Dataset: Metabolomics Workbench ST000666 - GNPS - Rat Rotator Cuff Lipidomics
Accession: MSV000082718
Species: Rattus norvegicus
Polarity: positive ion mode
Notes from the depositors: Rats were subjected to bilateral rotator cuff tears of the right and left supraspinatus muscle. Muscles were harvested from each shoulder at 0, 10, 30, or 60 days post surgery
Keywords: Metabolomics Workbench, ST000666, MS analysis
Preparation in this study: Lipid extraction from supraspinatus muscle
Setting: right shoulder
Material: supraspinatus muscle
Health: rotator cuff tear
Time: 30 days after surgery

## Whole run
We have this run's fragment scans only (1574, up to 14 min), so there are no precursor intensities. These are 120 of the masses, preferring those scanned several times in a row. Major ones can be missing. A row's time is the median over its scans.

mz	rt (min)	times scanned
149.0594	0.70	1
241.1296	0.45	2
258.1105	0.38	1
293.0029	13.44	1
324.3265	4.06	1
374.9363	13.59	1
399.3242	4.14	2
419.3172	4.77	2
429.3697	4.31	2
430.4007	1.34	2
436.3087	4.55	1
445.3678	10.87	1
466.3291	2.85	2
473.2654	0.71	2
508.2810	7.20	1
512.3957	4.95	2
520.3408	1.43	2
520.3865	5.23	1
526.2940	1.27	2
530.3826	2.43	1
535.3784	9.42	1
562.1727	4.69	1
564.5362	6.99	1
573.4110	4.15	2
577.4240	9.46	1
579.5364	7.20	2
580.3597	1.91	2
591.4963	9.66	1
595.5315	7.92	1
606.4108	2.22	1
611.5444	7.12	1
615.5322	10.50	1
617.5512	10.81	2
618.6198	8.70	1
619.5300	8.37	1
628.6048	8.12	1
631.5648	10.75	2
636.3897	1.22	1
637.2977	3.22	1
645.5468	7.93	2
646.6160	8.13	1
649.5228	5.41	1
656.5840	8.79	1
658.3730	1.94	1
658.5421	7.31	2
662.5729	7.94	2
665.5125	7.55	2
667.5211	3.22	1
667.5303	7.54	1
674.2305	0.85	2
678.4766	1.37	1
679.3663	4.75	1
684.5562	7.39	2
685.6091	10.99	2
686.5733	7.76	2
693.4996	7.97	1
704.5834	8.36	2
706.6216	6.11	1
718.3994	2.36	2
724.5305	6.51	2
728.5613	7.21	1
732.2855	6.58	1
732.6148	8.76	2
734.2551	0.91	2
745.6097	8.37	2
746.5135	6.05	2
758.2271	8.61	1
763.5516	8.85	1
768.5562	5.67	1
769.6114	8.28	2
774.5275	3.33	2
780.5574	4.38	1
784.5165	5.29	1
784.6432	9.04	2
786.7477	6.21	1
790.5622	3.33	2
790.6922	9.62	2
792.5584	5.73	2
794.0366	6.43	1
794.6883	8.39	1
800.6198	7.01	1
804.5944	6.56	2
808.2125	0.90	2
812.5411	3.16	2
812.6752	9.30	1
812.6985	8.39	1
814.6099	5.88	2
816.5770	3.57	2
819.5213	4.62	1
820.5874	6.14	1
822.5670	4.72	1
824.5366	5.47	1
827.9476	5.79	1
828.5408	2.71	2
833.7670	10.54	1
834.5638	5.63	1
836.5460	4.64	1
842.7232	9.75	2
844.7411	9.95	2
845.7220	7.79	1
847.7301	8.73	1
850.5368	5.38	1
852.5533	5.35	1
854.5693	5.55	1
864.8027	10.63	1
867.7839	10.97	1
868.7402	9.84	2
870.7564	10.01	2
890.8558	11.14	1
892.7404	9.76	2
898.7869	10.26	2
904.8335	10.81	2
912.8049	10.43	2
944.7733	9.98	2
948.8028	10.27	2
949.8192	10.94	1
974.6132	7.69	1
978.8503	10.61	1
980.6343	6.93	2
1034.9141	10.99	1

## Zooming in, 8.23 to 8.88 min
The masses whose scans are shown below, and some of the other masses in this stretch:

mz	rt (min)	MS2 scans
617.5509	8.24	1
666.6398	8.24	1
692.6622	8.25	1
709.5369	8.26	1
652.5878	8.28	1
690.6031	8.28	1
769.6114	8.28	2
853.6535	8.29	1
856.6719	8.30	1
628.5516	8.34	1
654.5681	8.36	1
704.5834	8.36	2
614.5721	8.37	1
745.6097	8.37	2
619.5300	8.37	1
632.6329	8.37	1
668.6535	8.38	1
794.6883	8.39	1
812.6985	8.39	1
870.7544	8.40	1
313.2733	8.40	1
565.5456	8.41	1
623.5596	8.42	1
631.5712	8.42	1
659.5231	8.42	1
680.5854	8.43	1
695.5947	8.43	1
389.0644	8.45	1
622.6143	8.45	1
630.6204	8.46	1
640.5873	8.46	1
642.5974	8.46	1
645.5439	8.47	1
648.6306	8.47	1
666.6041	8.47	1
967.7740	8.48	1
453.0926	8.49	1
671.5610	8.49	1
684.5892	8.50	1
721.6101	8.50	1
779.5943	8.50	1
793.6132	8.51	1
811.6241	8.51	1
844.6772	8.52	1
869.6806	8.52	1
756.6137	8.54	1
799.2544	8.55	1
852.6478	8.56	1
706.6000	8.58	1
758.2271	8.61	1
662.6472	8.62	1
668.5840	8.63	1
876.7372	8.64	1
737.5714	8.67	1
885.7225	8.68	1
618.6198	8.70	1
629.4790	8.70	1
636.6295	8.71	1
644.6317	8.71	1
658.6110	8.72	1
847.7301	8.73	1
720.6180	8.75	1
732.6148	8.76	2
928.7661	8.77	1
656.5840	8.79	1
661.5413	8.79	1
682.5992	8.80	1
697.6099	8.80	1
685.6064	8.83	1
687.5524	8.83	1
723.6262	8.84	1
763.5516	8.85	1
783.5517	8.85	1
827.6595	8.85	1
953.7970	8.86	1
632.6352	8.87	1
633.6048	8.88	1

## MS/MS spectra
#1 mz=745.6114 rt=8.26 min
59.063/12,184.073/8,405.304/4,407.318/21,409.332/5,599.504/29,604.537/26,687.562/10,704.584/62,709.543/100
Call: Ion formula C45H81N2O6+; adduct and structure open. Another ion of the same compound would help confirm this.
Peak formulas, by exact mass:
- 407.318 C25H43O4+
- 409.332 C25H45O4+
- 599.504 C39H67O4+
- 704.584 C43H78NO6+ (C2H3N lost)

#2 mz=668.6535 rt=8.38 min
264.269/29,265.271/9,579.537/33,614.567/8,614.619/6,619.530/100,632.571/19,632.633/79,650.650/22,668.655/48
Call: Reads as inorganic or metal-containing ion.

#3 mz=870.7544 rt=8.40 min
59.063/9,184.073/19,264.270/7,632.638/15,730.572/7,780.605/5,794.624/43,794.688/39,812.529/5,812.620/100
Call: Tentative composition C55H100NO6+. A better scan would help confirm this.

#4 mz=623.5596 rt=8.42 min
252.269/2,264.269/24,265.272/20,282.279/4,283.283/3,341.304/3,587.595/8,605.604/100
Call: Tentative composition C39H75O5+. Much of the strong signal is not assigned to this ion.

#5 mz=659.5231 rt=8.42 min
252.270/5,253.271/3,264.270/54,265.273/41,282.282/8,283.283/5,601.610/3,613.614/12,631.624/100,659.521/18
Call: Tentative composition C39H72NaO6+. A better scan would help confirm this. Much of the strong signal is not assigned to this ion.

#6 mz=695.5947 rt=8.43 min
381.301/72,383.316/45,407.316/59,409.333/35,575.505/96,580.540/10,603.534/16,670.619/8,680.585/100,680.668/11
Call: Tentative composition C41H79N2O6+. Another ion of the same compound would help confirm this.
Peak formulas, by exact mass:
- 381.301 C23H41O4+
- 383.316 C23H43O4+
- 407.316 C25H43O4+
- 409.333 C25H45O4+
- 575.505 C37H67O4+

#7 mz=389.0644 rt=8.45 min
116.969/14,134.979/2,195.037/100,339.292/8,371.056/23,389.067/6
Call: The ion at 195.037 would be the monomer if this is a proton-bound dimer. No formula scored well. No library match.

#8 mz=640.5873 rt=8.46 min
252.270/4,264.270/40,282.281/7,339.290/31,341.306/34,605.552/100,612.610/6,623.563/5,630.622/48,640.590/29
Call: Ion formula C39H78NO5+; adduct and structure open. Class: Glycerolipids.
Peak formulas, by exact mass:
- 264.270 C18H34N+
- 282.281 C18H36NO+
- 339.290 C21H39O3+
- 341.306 C21H41O3+
- 605.552 C39H73O4+ (H2O + NH3 lost)
- 623.563 C39H75O5+ (NH3 lost)
- 640.590 C39H78NO5+ (precursor)

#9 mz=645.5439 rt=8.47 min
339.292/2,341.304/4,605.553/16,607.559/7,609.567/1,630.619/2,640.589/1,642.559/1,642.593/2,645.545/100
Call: C39H74NaO5+; most likely C39H74O5 as [M+Na]+. No structure assigned. Class: Glycerolipids. A better scan would help confirm this.
Peak formulas, by exact mass:
- 339.292 C21H39O3+
- 341.304 C21H41O3+
- 605.553 C39H73O4+ (HNaO lost)
- 645.545 C39H74NaO5+ (precursor)

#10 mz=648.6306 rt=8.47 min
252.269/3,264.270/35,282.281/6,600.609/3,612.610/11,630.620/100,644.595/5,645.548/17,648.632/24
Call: Lipid: Cer 18:1;O2/24:1 (C42H81NO3, [M+H]+).
Peak formulas, by exact mass:
- 264.270 C18H34N+
- 282.281 C18H36NO+
- 612.610 C42H78NO+ (2 H2O lost)
- 630.620 C42H80NO2+ (H2O lost)
- 648.632 C42H82NO3+ (precursor)

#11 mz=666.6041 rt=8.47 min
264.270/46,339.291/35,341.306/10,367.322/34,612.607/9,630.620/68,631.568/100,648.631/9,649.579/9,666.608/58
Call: Ion formula C41H80NO5+; adduct and structure open.
Peak formulas, by exact mass:
- 264.270 C18H34N+
- 339.291 C21H39O3+
- 341.306 C21H41O3+
- 367.322 C23H43O3+
- 631.568 C41H75O4+ (H2O + NH3 lost)
- 649.579 C41H77O5+ (NH3 lost)
- 666.608 C41H80NO5+ (precursor)

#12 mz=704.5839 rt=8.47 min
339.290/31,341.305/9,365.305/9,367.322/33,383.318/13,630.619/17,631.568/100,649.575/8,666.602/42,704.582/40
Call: Tentative composition C43H78NO6+. A better scan would help confirm this.
Peak formulas, by exact mass:
- 339.290 C21H39O3+
- 341.305 C21H41O3+
- 365.305 C23H41O3+
- 367.322 C23H43O3+
- 383.318 C23H43O4+
- 631.568 C41H75O4+ (C2H3NO2 lost)
- 649.575 C41H77O5+ (C2HNO lost)
- 704.582 C43H78NO6+ (precursor)

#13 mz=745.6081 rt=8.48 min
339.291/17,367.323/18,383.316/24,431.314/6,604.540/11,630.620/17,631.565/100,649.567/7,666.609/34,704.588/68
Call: Tentative formulas, best first: C45H81N2O6+, score 0.08. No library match.

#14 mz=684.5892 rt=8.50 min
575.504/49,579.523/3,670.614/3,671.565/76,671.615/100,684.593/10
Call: Reads as inorganic or metal-containing ion.

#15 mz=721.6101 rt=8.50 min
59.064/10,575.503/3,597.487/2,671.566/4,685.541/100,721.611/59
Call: Ion formula C43H81N2O6+; adduct and structure open. Another ion of the same compound would help confirm this. Much of the strong signal is not assigned to this ion.

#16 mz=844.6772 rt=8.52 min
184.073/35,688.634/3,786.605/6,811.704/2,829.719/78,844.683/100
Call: Ion formula C48H95NO8P+; adduct and structure open.

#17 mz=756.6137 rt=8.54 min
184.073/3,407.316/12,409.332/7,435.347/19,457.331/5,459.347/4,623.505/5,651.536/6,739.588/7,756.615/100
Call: triacylglycerol; TG 44:6; C47H78O6; [M+NH4]+.
Peak formulas, by exact mass:
- 407.316 C25H43O4+
- 409.332 C25H45O4+
- 435.347 C27H47O4+
- 457.331 C29H45O4+
- 459.347 C29H47O4+
- 623.505 C41H67O4+
- 651.536 C43H71O4+
- 739.588 C47H79O6+ (NH3 lost)
- 756.615 C47H82NO6+ (precursor)

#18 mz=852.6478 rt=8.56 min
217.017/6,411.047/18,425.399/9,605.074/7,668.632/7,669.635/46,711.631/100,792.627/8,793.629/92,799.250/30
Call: Lipid: PE 44:4 (C49H90NO8P, [M+H]+).
Peak formulas, by exact mass:
- 425.399 C27H53O3+
- 711.631 C47H83O4+
- 792.627 C47H87NO6P+ (C2H4O2 lost)

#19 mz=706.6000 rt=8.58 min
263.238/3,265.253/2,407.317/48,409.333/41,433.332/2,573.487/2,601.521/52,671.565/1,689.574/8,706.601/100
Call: C43H80NO6+; most likely C43H76O6 as [M+NH4]+. No structure assigned.
Peak formulas, by exact mass:
- 263.238 C18H31O+
- 407.317 C25H43O4+
- 409.333 C25H45O4+
- 573.487 C37H65O4+
- 601.521 C39H69O4+
- 689.574 C43H77O6+ (NH3 lost)
- 706.601 C43H80NO6+ (precursor)

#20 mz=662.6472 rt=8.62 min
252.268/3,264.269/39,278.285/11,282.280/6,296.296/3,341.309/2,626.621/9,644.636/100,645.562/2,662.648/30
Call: The fragments point to ceramide: Cer 18:1;O2/25:1, C43H83NO3, [M+H]+. Double-bond positions are not determined.
Peak formulas, by exact mass:
- 264.269 C18H34N+
- 278.285 C19H36N+
- 282.280 C18H36NO+
- 644.636 C43H82NO2+ (H2O lost)
- 662.648 C43H84NO3+ (precursor)

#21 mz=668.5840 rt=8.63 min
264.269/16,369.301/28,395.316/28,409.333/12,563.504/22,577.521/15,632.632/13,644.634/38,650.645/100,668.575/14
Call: Ion formula C40H78NO6+; adduct and structure open.

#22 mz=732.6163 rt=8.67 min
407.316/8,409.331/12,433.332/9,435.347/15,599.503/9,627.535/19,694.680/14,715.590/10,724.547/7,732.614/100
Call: Tentative composition C45H82NO6+. A better scan would help confirm this.
Peak formulas, by exact mass:
- 407.316 C25H43O4+
- 409.331 C25H45O4+
- 433.332 C27H45O4+
- 435.347 C27H47O4+
- 599.503 C39H67O4+
- 627.535 C41H71O4+
- 715.590 C45H79O6+ (NH3 lost)
- 732.614 C45H82NO6+ (precursor)

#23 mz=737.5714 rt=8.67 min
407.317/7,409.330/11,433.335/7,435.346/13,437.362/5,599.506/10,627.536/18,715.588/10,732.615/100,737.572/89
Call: Tentative composition C45H78NaO6+. Another ion of the same compound would help confirm this.

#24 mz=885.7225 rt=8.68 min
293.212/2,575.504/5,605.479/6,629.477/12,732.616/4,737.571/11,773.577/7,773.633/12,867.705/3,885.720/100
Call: Tentative composition C55H97O8+. Another ion of the same compound would help confirm this.
Peak formulas, by exact mass:
- 293.212 C18H29O3+
- 575.504 C37H67O4+
- 605.479 C37H65O6+
- 629.477 C39H65O6+
- 773.633 C48H85O7+
- 867.705 C55H95O7+ (H2O lost)
- 885.720 C55H97O8+ (precursor)

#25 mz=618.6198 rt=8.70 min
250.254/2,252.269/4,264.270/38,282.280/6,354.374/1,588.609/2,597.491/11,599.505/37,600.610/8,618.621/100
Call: Ion formula C41H80NO2+; adduct and structure open. Class: Sphingolipids.
Peak formulas, by exact mass:
- 250.254 C17H32N+
- 252.269 C17H34N+
- 264.270 C18H34N+
- 282.280 C18H36NO+
- 588.609 C40H78NO+ (CH2O lost)
- 600.610 C41H78NO+ (H2O lost)
- 618.621 C41H80NO2+ (precursor)

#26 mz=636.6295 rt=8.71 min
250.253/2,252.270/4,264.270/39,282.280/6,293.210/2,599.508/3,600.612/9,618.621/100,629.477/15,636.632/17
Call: [M+H]+ of Cer 18:1;O2/23:0, C41H81NO3 (rule-based lipid annotation).
Peak formulas, by exact mass:
- 252.270 C17H34N+
- 264.270 C18H34N+
- 282.280 C18H36NO+
- 600.612 C41H78NO+ (2 H2O lost)
- 618.621 C41H80NO2+ (H2O lost)
- 636.632 C41H82NO3+ (precursor)

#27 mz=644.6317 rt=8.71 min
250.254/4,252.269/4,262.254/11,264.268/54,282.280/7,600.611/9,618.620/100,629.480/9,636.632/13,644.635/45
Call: Tentative composition C43H82NO2+.
Peak formulas, by exact mass:
- 252.269 C17H34N+
- 262.254 C18H32N+
- 264.268 C18H34N+
- 282.280 C18H36NO+
- 600.611 C41H78NO+ (C2H4O lost)
- 618.620 C41H80NO2+ (C2H2 lost)
- 644.635 C43H82NO2+ (precursor)

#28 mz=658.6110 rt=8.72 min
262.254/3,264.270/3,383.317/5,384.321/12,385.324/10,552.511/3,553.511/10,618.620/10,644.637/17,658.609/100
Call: Elutes with scan 26, and together they fit one molecule, C41H81NO3, as [M+H]+ there and [M+Na]+ here. The ion is then C41H81NNaO3+.

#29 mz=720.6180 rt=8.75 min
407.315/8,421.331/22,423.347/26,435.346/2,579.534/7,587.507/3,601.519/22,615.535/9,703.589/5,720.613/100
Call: Lipid: TG 41:3 (C44H78O6, [M+NH4]+). Sum composition; the individual chains are not resolved.
Peak formulas, by exact mass:
- 407.315 C25H43O4+
- 421.331 C26H45O4+
- 423.347 C26H47O4+
- 435.346 C27H47O4+
- 579.534 C37H71O4+
- 601.519 C39H69O4+
- 615.535 C40H71O4+
- 703.589 C44H79O6+ (NH3 lost)
- 720.613 C44H82NO6+ (precursor)

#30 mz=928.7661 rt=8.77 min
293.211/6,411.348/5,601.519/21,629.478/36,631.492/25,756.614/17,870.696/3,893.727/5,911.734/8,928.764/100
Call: Ion formula C57H102NO8+; adduct and structure open. Class: Glycerolipids.
Peak formulas, by exact mass:
- 293.211 C18H29O3+
- 411.348 C25H47O4+
- 601.519 C39H69O4+
- 629.478 C39H65O6+
- 631.492 C39H67O6+
- 756.614 C47H82NO6+
- 893.727 C57H97O7+ (H2O + NH3 lost)
- 911.734 C57H99O8+ (NH3 lost)
- 928.764 C57H102NO8+ (precursor)

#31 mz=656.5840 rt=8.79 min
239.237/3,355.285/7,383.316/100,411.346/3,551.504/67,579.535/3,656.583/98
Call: C39H78NO6+; most likely C39H74O6 as [M+NH4]+. No structure assigned.
Peak formulas, by exact mass:
- 355.285 C21H39O4+
- 383.316 C23H43O4+
- 551.504 C35H67O4+
- 656.583 C39H78NO6+ (precursor)

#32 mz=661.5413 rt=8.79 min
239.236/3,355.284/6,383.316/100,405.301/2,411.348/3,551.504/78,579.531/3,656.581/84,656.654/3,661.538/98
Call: Elutes with scan 31, and the two masses fit one molecule, C39H74O6, as [M+NH4]+ there and [M+Na]+ here. The ion is then C39H74NaO6+.
Peak formulas, by exact mass:
- 383.316 C23H43O4+
- 661.538 C39H74NaO6+ (precursor)

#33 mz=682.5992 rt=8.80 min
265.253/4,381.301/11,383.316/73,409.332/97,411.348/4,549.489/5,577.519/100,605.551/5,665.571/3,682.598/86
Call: Lipid: TG 38:1 (C41H76O6, [M+NH4]+).
Peak formulas, by exact mass:
- 265.253 C18H33O+
- 381.301 C23H41O4+
- 383.316 C23H43O4+
- 409.332 C25H45O4+
- 411.348 C25H47O4+
- 549.489 C35H65O4+
- 577.519 C37H69O4+
- 605.551 C39H73O4+ (C2H7NO2 lost)
- 682.598 C41H80NO6+ (precursor)

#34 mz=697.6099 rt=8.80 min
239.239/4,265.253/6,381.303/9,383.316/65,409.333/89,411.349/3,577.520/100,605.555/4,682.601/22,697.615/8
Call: Ion formula C41H81N2O6+; adduct and structure open. Another ion of the same compound would help confirm this.
Peak formulas, by exact mass:
- 265.253 C18H33O+
- 383.316 C23H43O4+
- 409.333 C25H45O4+
- 577.520 C37H69O4+
- 697.615 C41H81N2O6+ (precursor)

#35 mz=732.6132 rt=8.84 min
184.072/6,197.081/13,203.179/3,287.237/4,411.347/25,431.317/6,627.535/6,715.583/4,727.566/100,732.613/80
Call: Tentative composition C45H82NO6+. A better scan would help confirm this.

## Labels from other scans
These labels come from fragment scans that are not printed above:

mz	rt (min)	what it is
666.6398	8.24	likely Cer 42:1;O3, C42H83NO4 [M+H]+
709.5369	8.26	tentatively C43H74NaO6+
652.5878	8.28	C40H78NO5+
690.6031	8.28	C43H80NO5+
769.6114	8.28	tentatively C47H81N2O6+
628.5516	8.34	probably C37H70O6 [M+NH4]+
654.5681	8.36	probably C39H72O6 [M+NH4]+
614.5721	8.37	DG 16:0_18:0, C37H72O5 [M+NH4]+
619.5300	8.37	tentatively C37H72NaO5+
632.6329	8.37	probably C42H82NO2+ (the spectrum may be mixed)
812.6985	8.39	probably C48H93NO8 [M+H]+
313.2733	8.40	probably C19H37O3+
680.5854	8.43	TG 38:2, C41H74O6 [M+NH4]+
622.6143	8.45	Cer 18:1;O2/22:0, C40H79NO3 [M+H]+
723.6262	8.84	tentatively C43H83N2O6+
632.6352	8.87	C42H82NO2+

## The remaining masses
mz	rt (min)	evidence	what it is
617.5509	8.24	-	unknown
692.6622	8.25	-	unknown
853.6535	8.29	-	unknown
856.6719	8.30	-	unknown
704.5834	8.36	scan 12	tentatively C43H78NO6+
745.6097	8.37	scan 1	probably C45H81N2O6+
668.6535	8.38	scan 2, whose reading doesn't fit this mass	unknown
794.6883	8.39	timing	probably [M+H-H2O]+ of the molecule that gives 812.6985 (C48H93NO8)
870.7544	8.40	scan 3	tentatively C55H100NO6+
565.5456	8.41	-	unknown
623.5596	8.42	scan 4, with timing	probably [M+H]+ of the molecule that gives 645.5439 (C39H74O5)
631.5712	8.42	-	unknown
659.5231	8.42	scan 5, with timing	probably [M+Na]+ of the molecule that gives 654.5681 (C39H72O6)
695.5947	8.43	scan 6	tentatively C41H79N2O6+
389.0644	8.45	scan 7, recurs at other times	unknown (perhaps background, or a peak's tail)
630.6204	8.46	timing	probably [M+H-H2O]+ of the molecule that gives 648.6306 (Cer 18:1;O2/24:1)
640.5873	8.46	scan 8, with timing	probably [M+NH4]+ of the molecule that gives 645.5439 (C39H74O5)
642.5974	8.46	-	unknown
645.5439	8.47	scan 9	probably C39H74O5 [M+Na]+
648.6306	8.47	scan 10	Cer 18:1;O2/24:1, C42H81NO3 [M+H]+
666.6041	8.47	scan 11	C41H80NO5+
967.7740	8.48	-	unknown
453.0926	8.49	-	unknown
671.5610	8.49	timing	probably [M+H-H2O]+ of the molecule that gives 706.6000 (C43H76O6)
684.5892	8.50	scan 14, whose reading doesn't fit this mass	unknown
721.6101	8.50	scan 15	probably C43H81N2O6+ (the spectrum may be mixed)
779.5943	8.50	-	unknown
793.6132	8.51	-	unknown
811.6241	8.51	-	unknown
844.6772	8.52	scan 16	probably C48H95NO8P+
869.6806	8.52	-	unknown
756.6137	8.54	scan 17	TG 44:6, C47H78O6 [M+NH4]+
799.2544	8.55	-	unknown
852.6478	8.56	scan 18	PE 44:4, C49H90NO8P [M+H]+
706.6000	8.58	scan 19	probably C43H76O6 [M+NH4]+
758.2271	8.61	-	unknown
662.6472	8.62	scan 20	Cer 18:1;O2/25:1, C43H83NO3 [M+H]+
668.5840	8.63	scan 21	probably C40H78NO6+
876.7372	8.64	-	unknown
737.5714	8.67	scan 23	tentatively C45H78NaO6+
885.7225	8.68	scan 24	tentatively C55H97O8+
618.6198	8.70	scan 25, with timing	probably [M+H-H2O]+ of the molecule that gives 636.6295 (Cer 18:1;O2/23:0)
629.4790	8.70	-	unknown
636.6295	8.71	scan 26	Cer 18:1;O2/23:0, C41H81NO3 [M+H]+
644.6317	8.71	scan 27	tentatively C43H82NO2+
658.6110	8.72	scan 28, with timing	probably [M+Na]+ of the molecule that gives 636.6295 (Cer 18:1;O2/23:0)
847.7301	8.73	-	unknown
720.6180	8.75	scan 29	TG 41:3, C44H78O6 [M+NH4]+
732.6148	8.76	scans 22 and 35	tentatively C45H82NO6+
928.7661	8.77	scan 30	C57H102NO8+
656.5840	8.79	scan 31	probably C39H74O6 [M+NH4]+
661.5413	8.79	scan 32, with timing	probably [M+Na]+ of the molecule that gives 656.5840 (C39H74O6)
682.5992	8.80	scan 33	TG 38:1, C41H76O6 [M+NH4]+
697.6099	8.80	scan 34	probably C41H81N2O6+
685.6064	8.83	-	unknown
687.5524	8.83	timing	probably [M+Na]+ of the molecule that gives 682.5992 (TG 38:1)
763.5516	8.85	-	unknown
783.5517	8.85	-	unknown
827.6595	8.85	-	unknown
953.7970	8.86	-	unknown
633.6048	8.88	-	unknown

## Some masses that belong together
- At 8.36 min, 2 masses probably come from one molecule, C39H72O6: 654.5681 [M+NH4]+ and 659.5231 [M+Na]+.
- At 8.39 min, 2 masses probably come from one molecule, C48H93NO8: 812.6985 [M+H]+ and 794.6883 [M+H-H2O]+.
- At 8.47 min, 3 masses probably come from one molecule, C39H74O5: 645.5439 [M+Na]+, 623.5596 [M+H]+ and 640.5873 [M+NH4]+.
- At 8.47 min, 2 masses probably come from one molecule, Cer 18:1;O2/24:1 (C42H81NO3): 648.6306 [M+H]+ and 630.6204 [M+H-H2O]+.
- At 8.58 min, 2 masses probably come from one molecule, C43H76O6: 706.6000 [M+NH4]+ and 671.5610 [M+H-H2O]+.
- At 8.71 min, 3 masses probably come from one molecule, Cer 18:1;O2/23:0 (C41H81NO3): 636.6295 [M+H]+, 658.6110 [M+Na]+ and 618.6198 [M+H-H2O]+.
- At 8.79 min, 2 masses probably come from one molecule, C39H74O6: 656.5840 [M+NH4]+ and 661.5413 [M+Na]+.
- At 8.80 min, 2 masses probably come from one molecule, TG 38:1 (C41H76O6): 682.5992 [M+NH4]+ and 687.5524 [M+Na]+.